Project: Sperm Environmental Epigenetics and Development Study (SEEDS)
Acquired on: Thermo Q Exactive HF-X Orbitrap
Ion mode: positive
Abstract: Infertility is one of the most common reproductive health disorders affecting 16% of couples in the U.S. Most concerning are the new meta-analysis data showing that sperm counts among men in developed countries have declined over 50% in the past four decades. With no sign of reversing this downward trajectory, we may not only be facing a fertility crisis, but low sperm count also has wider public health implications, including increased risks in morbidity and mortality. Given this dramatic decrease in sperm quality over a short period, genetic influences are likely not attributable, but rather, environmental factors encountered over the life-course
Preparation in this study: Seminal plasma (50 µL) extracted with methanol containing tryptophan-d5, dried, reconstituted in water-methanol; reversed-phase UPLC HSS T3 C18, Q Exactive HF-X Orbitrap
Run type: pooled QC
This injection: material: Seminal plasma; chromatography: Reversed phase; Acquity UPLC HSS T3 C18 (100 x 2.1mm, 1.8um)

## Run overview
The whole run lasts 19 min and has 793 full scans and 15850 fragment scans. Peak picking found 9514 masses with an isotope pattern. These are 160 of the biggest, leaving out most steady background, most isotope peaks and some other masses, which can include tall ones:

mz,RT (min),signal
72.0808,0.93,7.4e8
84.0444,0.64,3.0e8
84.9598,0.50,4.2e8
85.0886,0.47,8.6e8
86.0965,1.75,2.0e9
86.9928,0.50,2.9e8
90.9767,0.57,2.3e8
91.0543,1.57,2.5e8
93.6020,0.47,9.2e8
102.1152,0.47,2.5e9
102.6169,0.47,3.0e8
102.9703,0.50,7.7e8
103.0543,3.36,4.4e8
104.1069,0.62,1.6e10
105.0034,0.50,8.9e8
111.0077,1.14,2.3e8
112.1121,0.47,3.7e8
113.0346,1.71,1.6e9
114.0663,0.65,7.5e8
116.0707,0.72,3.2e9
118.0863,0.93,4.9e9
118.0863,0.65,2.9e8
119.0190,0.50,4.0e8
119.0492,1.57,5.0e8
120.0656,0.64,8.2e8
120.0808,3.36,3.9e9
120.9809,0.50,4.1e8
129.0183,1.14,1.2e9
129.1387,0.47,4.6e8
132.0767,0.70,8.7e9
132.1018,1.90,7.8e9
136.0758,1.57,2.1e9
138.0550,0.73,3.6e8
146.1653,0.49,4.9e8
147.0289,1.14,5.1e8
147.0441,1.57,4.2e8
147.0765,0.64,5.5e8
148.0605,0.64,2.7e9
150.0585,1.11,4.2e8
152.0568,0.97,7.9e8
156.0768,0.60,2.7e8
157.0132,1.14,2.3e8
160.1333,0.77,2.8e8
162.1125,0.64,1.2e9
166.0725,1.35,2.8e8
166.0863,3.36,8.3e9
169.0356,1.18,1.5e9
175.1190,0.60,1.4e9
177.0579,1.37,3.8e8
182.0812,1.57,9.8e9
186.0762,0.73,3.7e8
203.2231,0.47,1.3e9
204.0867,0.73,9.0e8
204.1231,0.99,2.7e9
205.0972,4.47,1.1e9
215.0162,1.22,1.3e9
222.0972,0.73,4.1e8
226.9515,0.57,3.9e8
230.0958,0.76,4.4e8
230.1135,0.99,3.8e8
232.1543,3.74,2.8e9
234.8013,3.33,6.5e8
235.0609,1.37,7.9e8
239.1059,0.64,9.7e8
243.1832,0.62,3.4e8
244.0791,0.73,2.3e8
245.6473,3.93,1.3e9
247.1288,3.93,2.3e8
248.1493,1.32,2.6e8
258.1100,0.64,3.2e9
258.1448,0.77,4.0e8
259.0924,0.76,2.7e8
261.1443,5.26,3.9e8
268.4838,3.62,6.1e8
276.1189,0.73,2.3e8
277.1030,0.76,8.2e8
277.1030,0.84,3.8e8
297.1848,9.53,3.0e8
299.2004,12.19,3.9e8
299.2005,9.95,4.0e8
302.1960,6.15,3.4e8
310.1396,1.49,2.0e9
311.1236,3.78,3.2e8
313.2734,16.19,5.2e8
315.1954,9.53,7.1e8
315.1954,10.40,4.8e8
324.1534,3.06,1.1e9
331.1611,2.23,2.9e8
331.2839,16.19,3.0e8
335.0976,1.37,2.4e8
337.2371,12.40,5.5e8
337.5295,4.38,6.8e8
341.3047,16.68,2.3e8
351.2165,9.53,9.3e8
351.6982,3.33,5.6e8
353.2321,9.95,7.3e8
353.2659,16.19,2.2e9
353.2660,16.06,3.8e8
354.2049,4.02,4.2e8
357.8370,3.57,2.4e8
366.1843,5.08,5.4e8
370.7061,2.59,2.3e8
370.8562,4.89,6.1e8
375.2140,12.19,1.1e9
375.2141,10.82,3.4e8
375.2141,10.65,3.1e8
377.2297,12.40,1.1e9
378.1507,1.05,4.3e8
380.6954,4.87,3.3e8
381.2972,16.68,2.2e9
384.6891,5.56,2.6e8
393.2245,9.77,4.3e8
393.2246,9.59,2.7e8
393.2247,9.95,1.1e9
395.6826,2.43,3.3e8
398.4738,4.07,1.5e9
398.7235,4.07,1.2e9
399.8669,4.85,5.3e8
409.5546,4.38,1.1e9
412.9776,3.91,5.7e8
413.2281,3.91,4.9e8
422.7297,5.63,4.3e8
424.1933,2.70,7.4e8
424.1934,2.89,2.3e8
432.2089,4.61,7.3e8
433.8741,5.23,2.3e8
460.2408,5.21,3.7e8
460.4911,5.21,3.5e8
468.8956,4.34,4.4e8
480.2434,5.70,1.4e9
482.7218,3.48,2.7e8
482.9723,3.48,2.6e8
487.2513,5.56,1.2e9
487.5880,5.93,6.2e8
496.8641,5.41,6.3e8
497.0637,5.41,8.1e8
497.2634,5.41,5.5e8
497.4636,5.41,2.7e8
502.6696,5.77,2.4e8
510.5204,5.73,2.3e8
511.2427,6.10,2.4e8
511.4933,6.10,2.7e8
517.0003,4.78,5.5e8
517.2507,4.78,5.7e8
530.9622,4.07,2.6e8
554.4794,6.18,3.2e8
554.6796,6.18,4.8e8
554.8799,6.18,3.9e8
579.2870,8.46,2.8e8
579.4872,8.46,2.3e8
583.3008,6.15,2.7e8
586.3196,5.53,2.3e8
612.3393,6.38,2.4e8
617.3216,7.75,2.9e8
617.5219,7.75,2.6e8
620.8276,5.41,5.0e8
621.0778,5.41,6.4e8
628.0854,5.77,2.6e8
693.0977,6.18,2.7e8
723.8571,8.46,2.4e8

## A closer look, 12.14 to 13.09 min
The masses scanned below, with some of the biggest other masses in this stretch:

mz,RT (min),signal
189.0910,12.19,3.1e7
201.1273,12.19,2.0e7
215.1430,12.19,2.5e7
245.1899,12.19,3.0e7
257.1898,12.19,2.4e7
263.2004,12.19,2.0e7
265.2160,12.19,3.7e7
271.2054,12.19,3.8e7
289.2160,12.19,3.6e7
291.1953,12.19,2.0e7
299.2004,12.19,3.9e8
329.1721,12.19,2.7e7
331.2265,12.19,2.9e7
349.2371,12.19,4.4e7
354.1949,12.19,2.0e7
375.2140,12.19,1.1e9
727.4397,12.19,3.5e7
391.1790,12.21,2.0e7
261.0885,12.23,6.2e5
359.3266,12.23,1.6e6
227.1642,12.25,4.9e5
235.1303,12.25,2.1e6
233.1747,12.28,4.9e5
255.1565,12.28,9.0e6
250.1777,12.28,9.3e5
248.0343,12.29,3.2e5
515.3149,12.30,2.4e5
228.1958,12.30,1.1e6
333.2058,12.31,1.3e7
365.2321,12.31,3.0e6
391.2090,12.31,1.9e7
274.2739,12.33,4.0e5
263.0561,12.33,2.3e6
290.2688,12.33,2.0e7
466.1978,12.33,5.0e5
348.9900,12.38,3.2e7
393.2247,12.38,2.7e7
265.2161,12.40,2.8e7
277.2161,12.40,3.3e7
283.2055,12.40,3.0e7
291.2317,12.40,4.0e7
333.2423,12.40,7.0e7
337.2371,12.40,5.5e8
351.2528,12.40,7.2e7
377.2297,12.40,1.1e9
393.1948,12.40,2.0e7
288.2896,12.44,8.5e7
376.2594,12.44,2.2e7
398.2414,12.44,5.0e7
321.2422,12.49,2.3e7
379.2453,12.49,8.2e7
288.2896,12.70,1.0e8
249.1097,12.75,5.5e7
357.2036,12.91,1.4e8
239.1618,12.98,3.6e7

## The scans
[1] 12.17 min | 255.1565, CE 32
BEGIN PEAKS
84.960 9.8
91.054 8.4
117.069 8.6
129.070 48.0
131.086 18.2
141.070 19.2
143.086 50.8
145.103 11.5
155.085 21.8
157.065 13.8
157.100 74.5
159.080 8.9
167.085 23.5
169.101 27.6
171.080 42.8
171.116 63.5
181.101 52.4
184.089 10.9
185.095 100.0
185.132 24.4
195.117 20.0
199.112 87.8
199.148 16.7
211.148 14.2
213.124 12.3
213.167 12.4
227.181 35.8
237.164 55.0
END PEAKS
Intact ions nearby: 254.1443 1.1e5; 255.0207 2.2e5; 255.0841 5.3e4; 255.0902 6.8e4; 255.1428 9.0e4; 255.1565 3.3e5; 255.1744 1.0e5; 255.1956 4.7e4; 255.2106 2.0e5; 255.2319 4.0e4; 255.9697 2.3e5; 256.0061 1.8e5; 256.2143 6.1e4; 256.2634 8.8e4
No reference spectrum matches. No formula scored well. The spectrum may be mixed.

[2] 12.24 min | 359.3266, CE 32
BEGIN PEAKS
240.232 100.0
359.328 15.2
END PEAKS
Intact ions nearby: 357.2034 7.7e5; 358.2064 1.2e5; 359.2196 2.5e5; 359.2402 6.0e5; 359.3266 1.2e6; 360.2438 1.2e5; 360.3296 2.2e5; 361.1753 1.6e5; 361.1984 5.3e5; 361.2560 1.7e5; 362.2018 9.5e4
[M]+ of C20H43N2O3; probably CCCCCCCCCCCC(=O)NCCC[N+](C)(C)CC(O)CO or a near isomer. Estimated probability 0.73.
Peak formulas, by exact mass:
- m/z 359.328 precursor
- m/z 240.232 C15H30NO+

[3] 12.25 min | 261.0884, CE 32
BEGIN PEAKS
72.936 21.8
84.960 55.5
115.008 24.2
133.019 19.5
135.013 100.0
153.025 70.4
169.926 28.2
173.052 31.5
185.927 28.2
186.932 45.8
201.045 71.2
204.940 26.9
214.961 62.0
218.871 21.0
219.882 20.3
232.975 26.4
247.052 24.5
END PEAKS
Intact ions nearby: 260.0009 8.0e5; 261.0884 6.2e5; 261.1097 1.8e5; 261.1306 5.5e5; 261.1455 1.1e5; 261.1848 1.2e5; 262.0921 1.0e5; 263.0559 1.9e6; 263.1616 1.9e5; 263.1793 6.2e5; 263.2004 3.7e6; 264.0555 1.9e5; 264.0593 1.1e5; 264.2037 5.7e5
Tentative composition C16H14NaO2+. Another ion of the same compound would help confirm this. The spectrum may be mixed.

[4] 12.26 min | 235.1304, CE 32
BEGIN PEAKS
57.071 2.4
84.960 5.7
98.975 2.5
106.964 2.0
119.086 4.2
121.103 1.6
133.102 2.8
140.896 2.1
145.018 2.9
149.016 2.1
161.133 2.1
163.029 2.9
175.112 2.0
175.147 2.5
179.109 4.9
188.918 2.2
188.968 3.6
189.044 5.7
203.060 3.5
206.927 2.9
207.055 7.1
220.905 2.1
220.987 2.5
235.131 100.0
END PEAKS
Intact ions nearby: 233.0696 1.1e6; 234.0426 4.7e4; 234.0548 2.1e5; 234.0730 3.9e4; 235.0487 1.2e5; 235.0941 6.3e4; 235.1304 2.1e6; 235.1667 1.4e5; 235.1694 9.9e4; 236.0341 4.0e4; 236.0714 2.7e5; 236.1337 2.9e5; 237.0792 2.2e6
Composition C12H20NaO3+; not identified further. Another ion of the same compound would help confirm this.

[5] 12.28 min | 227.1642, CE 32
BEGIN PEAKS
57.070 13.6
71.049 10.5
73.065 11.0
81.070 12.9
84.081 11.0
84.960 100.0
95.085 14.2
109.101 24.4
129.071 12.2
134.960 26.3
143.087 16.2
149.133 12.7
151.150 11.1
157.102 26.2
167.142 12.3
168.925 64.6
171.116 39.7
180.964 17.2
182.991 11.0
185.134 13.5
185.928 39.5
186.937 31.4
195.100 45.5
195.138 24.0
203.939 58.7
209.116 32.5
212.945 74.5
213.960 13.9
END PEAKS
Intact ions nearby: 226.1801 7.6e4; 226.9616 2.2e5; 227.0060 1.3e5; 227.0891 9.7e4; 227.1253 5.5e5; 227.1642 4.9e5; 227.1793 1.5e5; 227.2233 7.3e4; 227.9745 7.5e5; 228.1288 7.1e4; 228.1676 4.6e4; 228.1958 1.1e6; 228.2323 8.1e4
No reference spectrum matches. No formula scored well. Small ions: 149.133 C11H17+, 109.101 C8H13+, 95.085 C7H11+, 81.070 C6H9+, 73.065 C4H9O+, 71.049 C4H7O+, 57.070 C4H9+. The spectrum may be mixed.

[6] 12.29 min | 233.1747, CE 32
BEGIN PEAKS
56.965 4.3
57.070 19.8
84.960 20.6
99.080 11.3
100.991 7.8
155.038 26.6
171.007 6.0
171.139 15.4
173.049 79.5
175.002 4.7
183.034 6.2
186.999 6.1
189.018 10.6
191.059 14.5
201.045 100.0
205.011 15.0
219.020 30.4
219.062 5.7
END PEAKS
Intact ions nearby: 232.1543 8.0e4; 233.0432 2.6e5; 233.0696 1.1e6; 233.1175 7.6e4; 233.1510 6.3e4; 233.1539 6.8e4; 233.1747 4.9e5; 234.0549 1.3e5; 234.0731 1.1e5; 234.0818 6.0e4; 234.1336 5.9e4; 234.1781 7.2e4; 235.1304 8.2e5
Tentative composition C12H25O4+. The call may need more than this one scan. Much of the strong signal is not assigned to this ion. The spectrum may be mixed.

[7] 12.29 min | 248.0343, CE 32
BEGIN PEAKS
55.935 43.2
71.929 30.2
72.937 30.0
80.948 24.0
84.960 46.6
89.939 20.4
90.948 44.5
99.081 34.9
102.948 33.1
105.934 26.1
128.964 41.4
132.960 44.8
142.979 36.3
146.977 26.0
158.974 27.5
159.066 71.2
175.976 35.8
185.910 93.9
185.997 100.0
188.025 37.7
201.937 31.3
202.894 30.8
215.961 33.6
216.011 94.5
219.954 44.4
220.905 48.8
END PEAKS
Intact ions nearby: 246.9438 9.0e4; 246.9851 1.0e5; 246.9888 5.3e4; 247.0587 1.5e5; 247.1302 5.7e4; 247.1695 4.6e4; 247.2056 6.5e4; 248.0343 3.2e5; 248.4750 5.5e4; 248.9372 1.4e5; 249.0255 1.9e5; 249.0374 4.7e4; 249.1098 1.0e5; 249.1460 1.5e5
Reads as inorganic or metal-containing ion. Estimated probability 0.80.

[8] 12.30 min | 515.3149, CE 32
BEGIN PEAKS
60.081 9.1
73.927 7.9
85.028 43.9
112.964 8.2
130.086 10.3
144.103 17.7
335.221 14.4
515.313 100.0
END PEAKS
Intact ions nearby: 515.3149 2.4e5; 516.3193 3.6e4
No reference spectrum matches. No formula scored well. Small ions: 85.028 C4H5O2+, 60.081 C3H10N+.

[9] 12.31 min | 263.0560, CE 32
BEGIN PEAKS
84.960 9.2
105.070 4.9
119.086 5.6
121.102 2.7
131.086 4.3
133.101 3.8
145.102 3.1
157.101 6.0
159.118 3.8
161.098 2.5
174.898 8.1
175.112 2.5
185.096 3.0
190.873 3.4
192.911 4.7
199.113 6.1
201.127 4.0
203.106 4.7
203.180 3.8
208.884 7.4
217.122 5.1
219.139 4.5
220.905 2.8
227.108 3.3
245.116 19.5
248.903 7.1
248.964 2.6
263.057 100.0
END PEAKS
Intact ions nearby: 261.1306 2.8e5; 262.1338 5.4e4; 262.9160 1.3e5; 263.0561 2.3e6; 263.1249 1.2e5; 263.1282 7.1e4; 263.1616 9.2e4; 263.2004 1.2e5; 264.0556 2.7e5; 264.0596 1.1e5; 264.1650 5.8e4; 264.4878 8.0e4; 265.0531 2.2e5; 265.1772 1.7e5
Reads as inorganic or metal-containing ion. This scan alone may not settle the call. Estimated probability 0.78.

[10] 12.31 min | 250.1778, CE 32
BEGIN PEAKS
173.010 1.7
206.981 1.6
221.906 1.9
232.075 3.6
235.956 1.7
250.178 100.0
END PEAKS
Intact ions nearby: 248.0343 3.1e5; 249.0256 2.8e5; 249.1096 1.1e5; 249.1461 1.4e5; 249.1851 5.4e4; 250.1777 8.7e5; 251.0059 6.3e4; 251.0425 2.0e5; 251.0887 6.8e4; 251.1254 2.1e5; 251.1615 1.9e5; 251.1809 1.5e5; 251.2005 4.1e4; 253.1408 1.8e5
Composition C13H25NNaO2+; not identified further. Another ion of the same compound would help confirm this.

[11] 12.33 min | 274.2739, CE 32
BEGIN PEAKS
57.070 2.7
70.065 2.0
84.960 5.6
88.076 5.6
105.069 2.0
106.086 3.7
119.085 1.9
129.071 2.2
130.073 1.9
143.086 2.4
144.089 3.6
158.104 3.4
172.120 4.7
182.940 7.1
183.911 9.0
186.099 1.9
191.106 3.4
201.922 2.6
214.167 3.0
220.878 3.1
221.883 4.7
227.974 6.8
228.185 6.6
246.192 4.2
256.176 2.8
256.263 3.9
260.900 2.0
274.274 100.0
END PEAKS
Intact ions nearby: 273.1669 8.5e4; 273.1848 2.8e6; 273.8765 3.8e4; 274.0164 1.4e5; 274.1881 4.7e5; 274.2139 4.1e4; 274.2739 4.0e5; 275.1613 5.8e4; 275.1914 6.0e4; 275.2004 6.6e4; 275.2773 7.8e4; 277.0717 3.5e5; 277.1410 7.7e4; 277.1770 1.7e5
Tentative composition C16H36NO2+. The spectrum may be mixed.

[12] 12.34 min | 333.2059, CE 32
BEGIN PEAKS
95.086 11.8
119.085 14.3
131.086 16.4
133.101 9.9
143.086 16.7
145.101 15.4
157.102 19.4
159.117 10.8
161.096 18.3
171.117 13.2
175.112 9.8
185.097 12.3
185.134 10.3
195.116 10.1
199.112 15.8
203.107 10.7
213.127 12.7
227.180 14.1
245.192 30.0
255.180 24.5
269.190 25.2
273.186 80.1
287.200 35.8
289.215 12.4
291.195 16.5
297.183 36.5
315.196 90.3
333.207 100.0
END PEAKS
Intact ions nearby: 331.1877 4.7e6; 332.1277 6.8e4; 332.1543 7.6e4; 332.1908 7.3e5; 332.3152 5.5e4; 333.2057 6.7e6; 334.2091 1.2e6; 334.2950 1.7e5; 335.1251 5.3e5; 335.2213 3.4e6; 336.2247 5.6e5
Composition C20H29O4+; not identified further. Estimated probability 0.99.
Peak formulas, by exact mass:
- m/z 333.207 precursor
- m/z 315.196 C20H27O3+
- m/z 273.186 C18H25O2+
- m/z 269.190 C19H25O+
- m/z 227.180 C17H23+
- m/z 213.127 C15H17O+
- m/z 203.107 C13H15O2+
- m/z 199.112 C14H15O+
- m/z 185.097 C13H13O+
- m/z 175.112 C12H15O+
- m/z 171.117 C13H15+
- m/z 161.096 C11H13O+
- m/z 159.117 C12H15+
- m/z 157.102 C12H13+
- m/z 145.101 C11H13+
- m/z 143.086 C11H11+
- m/z 133.101 C10H13+
- m/z 131.086 C10H11+
- m/z 119.085 C9H11+
- m/z 95.086 C7H11+

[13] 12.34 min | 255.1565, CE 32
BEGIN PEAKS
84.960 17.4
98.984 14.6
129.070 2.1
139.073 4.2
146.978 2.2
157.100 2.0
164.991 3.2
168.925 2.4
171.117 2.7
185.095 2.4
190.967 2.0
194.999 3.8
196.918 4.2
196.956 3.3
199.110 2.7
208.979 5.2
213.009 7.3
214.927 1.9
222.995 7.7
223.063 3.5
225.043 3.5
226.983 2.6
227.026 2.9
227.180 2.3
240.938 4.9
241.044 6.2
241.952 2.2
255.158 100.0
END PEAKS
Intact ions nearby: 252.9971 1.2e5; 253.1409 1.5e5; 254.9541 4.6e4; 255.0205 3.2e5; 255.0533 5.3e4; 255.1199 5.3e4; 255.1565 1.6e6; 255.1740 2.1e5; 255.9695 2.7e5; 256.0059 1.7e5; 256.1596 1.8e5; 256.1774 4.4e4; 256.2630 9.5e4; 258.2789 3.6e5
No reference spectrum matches. No formula scored well.

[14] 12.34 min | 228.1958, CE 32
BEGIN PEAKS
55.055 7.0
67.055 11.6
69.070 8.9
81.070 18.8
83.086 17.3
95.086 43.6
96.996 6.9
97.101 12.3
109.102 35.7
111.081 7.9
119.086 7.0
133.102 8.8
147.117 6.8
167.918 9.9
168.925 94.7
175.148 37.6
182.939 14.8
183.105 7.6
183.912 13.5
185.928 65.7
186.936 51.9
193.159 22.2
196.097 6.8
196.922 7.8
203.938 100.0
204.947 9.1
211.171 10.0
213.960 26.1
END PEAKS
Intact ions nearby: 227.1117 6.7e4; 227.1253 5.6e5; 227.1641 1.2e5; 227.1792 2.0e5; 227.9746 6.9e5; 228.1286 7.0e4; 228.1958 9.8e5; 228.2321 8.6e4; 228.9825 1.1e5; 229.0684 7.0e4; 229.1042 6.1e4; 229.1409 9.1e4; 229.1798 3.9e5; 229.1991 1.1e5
Composition C13H26NO2+; not identified further. This scan alone may not settle the call. Much of the strong signal is not assigned to this ion.

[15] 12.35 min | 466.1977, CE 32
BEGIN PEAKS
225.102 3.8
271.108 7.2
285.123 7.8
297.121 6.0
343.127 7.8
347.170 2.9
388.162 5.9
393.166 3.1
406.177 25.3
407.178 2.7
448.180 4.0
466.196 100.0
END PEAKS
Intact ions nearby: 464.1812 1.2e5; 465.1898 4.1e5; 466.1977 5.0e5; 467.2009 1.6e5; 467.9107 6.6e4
Likely formula C25H27N3O6 ([M+H]+, ion C25H28N3O6+). Estimated probability 0.74.
Peak formulas, by exact mass:
- m/z 466.196 precursor
- m/z 406.177 C23H24N3O4+
- m/z 388.162 C20H24N2O6+•
- m/z 297.121 C14H19NO6+•
- m/z 285.123 C16H17N2O3+
- m/z 271.108 C15H15N2O3+
- m/z 225.102 C14H13N2O+

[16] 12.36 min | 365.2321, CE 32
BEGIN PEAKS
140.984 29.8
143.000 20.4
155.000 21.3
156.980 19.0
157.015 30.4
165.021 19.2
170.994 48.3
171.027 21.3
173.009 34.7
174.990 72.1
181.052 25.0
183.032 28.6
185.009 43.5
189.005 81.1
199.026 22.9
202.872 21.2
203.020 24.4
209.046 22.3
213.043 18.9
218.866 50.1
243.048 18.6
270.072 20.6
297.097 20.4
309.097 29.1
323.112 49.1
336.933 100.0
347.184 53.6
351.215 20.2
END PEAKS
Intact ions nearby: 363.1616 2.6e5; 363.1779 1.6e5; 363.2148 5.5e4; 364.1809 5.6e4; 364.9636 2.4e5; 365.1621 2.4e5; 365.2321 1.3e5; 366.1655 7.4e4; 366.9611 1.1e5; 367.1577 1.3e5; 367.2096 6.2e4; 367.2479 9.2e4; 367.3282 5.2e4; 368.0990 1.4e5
Composition C21H33O5+; not identified further. This scan alone may not settle the call. Much of the strong signal is not assigned to this ion. The spectrum may be mixed.

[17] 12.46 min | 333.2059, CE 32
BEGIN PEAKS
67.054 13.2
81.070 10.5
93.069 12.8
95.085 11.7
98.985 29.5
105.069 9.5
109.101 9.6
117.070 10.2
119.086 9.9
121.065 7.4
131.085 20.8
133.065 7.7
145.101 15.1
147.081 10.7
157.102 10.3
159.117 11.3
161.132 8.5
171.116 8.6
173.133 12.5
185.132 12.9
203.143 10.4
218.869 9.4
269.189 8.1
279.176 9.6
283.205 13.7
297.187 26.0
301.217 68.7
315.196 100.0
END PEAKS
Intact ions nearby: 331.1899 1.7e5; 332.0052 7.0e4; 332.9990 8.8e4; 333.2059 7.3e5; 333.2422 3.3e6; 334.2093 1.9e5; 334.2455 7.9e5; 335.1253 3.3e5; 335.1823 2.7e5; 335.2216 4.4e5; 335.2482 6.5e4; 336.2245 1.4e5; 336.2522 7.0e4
Composition C20H29O4+; not identified further. Estimated probability 1.00.
Peak formulas, by exact mass:
- m/z 315.196 C20H27O3+
- m/z 203.143 C14H19O+
- m/z 185.132 C14H17+
- m/z 173.133 C13H17+
- m/z 171.116 C13H15+
- m/z 161.132 C12H17+
- m/z 159.117 C12H15+
- m/z 157.102 C12H13+
- m/z 147.081 C10H11O+
- m/z 145.101 C11H13+
- m/z 133.065 C9H9O+
- m/z 131.085 C10H11+
- m/z 121.065 C8H9O+
- m/z 119.086 C9H11+
- m/z 117.070 C9H9+
- m/z 109.101 C8H13+
- m/z 105.069 C8H9+
- m/z 95.085 C7H11+
- m/z 93.069 C7H9+
- m/z 81.070 C6H9+
- m/z 67.054 C5H7+

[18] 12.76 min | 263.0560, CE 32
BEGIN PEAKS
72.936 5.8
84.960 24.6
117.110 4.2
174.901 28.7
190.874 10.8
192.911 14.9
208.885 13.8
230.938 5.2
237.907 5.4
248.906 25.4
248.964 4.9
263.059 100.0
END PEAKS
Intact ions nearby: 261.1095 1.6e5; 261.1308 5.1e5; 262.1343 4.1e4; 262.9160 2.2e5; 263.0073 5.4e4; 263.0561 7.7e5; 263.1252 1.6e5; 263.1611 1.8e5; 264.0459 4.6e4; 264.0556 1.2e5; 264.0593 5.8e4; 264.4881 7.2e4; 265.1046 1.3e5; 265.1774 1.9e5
Reads as inorganic or metal-containing ion. Estimated probability 0.80.

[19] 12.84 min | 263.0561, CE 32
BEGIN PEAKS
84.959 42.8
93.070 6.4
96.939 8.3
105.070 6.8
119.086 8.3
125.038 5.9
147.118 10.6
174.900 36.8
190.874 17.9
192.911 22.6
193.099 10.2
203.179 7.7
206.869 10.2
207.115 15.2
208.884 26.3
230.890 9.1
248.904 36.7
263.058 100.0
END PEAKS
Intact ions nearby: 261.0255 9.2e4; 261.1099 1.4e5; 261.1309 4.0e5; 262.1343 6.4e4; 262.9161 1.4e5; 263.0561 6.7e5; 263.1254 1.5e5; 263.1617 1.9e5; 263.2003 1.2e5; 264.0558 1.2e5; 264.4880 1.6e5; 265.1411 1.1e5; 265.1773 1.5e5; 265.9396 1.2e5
Reads as inorganic or metal-containing ion. Estimated probability 0.80.

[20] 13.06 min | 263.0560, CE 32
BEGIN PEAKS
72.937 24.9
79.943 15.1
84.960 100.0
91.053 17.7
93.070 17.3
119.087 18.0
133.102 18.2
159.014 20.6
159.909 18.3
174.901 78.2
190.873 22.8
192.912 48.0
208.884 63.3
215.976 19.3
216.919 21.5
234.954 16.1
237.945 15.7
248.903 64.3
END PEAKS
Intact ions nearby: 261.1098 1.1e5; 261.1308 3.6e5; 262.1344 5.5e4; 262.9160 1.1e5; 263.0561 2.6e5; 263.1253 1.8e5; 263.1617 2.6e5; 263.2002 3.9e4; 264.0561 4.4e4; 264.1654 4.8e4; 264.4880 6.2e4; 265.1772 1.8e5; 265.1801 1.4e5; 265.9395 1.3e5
Reads as inorganic or metal-containing ion. Estimated probability 0.80. The spectrum may be mixed.

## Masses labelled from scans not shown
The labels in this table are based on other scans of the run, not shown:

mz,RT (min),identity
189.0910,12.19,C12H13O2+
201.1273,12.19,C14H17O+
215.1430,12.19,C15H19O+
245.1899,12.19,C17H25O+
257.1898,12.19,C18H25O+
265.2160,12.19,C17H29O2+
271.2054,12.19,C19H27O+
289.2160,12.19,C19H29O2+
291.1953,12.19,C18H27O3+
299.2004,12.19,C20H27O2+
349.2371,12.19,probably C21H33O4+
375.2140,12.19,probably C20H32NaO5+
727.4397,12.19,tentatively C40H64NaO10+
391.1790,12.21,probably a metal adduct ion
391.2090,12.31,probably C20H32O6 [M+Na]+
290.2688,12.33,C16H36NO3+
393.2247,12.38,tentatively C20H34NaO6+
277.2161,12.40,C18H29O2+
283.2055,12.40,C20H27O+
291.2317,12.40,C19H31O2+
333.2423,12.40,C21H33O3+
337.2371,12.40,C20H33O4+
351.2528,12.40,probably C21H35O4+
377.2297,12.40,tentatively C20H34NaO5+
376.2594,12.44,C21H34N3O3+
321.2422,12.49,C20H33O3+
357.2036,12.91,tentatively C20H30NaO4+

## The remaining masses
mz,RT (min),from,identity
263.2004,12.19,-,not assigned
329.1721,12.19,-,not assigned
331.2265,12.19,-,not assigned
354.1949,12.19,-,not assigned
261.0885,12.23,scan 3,tentatively C16H14NaO2+ (the spectrum may be mixed)
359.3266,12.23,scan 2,"likely CCCCCCCCCCCC(=O)NCCC[N+](C)(C)CC(O)CO or an isomer, C20H43N2O3 [M]+, usually a lab contaminant"
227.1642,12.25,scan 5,not assigned
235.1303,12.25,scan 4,probably C12H20NaO3+
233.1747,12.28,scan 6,tentatively C12H25O4+ (the spectrum may be mixed)
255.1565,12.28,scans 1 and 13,not assigned
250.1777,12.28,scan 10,probably C13H25NNaO2+
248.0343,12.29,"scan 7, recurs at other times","probably an inorganic or metal-containing ion (perhaps background, or a peak's tail)"
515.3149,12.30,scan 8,not assigned
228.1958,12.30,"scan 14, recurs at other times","probably C13H26NO2+ (the spectrum may be mixed) (perhaps background, or a peak's tail)"
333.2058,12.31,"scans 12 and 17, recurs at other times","C20H29O4+ (perhaps background, or a peak's tail)"
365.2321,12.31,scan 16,probably C21H33O5+ (the spectrum may be mixed)
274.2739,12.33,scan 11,tentatively C16H36NO2+ (the spectrum may be mixed)
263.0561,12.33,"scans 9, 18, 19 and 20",probably an inorganic or metal-containing ion
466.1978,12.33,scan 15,probably C25H27N3O6 [M+H]+
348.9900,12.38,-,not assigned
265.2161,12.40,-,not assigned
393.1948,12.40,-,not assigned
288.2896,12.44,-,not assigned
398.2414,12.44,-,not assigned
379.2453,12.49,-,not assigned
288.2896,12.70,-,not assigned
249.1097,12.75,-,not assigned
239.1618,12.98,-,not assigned